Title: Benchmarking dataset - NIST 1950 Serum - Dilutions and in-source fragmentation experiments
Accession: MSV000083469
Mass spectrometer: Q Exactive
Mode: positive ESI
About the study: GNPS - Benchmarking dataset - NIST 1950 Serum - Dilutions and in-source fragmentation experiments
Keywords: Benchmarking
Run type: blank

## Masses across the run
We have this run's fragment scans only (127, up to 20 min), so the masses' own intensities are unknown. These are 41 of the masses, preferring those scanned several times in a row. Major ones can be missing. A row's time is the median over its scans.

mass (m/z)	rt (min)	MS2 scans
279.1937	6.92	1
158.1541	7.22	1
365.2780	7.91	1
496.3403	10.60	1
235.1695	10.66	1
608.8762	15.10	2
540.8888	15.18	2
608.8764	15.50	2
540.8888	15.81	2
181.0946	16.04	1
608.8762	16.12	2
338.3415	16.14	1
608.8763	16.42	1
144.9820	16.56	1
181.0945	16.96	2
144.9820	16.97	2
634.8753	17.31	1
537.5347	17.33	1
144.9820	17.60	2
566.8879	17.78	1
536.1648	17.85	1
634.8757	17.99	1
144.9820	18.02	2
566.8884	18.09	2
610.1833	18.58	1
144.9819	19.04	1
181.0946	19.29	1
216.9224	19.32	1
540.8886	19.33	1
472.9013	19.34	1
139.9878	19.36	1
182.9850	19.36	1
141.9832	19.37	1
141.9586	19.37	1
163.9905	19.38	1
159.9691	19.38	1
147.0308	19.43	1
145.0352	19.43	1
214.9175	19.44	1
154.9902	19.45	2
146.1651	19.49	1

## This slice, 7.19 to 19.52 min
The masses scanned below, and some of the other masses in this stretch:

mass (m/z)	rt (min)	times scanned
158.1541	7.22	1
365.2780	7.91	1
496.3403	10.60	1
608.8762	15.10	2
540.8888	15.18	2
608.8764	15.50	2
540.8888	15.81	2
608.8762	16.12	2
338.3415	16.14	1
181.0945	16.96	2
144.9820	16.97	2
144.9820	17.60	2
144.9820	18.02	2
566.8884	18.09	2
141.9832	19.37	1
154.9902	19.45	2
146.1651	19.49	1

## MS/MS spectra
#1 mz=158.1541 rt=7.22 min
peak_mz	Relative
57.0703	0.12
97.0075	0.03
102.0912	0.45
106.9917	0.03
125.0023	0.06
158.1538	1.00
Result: Likely formula C9H19NO ([M+H]+, ion C9H20NO+).
Peak formulas, by exact mass: 57.0703 C4H9+ | 102.0912 C5H12NO+ loss of C4H8 | 158.1538 precursor

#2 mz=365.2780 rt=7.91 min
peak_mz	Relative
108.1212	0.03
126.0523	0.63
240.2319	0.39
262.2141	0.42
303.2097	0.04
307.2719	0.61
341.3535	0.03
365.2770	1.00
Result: [M+Na]+ of C19H38N2O3: Lauramidopropyl betaine, CCCCCCCCCCCC(=O)NCCC[N+](C)(C)CC(=O)[O-], or an isomer much like it. Likely class: Carboxylic acids and derivatives.
Peak formulas, by exact mass: 126.0523 C4H9NNaO2+ | 240.2319 C15H30NO+ | 262.2141 C15H29NNaO+ | 307.2719 C17H36N2NaO+ loss of C2H2O2 | 365.2770 precursor

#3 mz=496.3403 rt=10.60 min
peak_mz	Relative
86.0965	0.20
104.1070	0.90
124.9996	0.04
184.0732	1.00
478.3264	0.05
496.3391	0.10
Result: LPC 16:0, C24H50NO7P, [M+H]+; lysophosphatidylcholine by its class-specific fragments. The spectrum gives chain length, not branching or attachment site.
Peak formulas, by exact mass: 86.0965 C5H12N+ | 104.1070 C5H14NO+ | 124.9996 C2H6O4P+ | 184.0732 C5H15NO4P+ | 496.3391 precursor

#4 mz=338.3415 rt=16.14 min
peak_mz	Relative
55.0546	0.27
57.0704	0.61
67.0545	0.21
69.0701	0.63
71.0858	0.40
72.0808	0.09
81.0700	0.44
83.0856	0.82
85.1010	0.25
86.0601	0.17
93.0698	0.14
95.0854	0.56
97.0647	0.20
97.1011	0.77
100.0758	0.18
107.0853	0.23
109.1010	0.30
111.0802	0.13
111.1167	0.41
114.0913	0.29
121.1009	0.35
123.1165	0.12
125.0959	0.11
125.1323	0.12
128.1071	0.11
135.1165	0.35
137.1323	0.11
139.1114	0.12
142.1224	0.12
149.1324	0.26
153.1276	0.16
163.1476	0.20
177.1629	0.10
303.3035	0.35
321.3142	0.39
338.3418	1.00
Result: FA 22:1 amide, C22H43NO, [M+H]+ (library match). The chain is known only by its carbons and double bonds. Compound class: fatty acid amide.
Peak formulas, by exact mass: 55.0546 C4H7+ | 57.0704 C4H9+ | 67.0545 C5H7+ | 69.0701 C5H9+ | 71.0858 C5H11+ | 81.0700 C6H9+ | 83.0856 C6H11+ | 85.1010 C6H13+ | 86.0601 C4H8NO+ | 93.0698 C7H9+ | 95.0854 C7H11+ | 97.0647 C6H9O+ | 97.1011 C7H13+ | 100.0758 C5H10NO+ | 107.0853 C8H11+ | 109.1010 C8H13+ | 111.0802 C7H11O+ | 111.1167 C8H15+ | 114.0913 C6H12NO+ | 121.1009 C9H13+ | 123.1165 C9H15+ | 125.0959 C8H13O+ | 125.1323 C9H17+ | 128.1071 C7H14NO+ | 135.1165 C10H15+ | 137.1323 C10H17+ | 139.1114 C9H15O+ | 142.1224 C8H16NO+ | 149.1324 C11H17+ | 163.1476 C12H19+ | 177.1629 C13H21+ | 303.3035 C22H39+ loss of H2O + NH3 | 321.3142 C22H41O+ loss of NH3 | 338.3418 precursor

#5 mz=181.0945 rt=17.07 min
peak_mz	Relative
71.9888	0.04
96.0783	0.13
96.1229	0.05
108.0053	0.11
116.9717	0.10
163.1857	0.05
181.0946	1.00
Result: Likely formula C7H14N2O2 ([M+Na]+, ion C7H14N2NaO2+).
Peak formulas, by exact mass: 96.0783 C4H11NNa+ loss of C3H3NO2 | 108.0053 C3H3NNaO2+ loss of C4H11N | 181.0946 precursor
Chance of each structure for C7H14N2O2 [M+Na]+: N-(diethylcarbamoyl)acetamide, CCN(CC)C(=O)NC(C)=O (0.10) | none of these (0.90)

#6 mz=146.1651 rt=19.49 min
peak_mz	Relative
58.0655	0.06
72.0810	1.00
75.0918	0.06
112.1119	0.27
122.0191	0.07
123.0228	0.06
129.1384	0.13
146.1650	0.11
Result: Neutral formula C7H19N3 ([M+H]+); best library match spermidine, SMILES NCCCNCCCCN. Class: Organic nitrogen compounds > Organonitrogen compounds.
Peak formulas, by exact mass: 58.0655 C3H8N+ loss of C4H12N2 | 72.0810 C4H10N+ loss of C3H10N2 | 75.0918 C3H11N2+ loss of C4H9N | 129.1384 C7H17N2+ loss of NH3 | 146.1650 precursor

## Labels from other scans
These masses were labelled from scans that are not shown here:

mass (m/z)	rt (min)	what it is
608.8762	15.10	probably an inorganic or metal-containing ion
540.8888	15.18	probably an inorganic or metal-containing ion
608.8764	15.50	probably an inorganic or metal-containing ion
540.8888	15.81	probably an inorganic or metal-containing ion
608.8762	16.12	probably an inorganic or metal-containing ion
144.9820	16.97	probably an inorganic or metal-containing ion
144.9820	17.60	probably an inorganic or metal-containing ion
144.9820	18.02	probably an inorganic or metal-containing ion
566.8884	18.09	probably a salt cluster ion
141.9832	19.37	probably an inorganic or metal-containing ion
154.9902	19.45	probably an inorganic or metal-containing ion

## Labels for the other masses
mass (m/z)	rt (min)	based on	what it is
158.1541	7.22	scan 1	probably C9H19NO [M+H]+
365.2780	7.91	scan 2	Lauramidopropyl betaine or an isomer, C19H38N2O3 [M+Na]+, usually a lab contaminant
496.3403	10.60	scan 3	LPC 16:0, C24H50NO7P [M+H]+
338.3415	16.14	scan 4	putatively FA 22:1 amide, C22H43NO [M+H]+, usually a lab contaminant
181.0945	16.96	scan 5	probably C7H14N2O2 [M+Na]+
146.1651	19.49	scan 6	putatively spermidine, C7H19N3 [M+H]+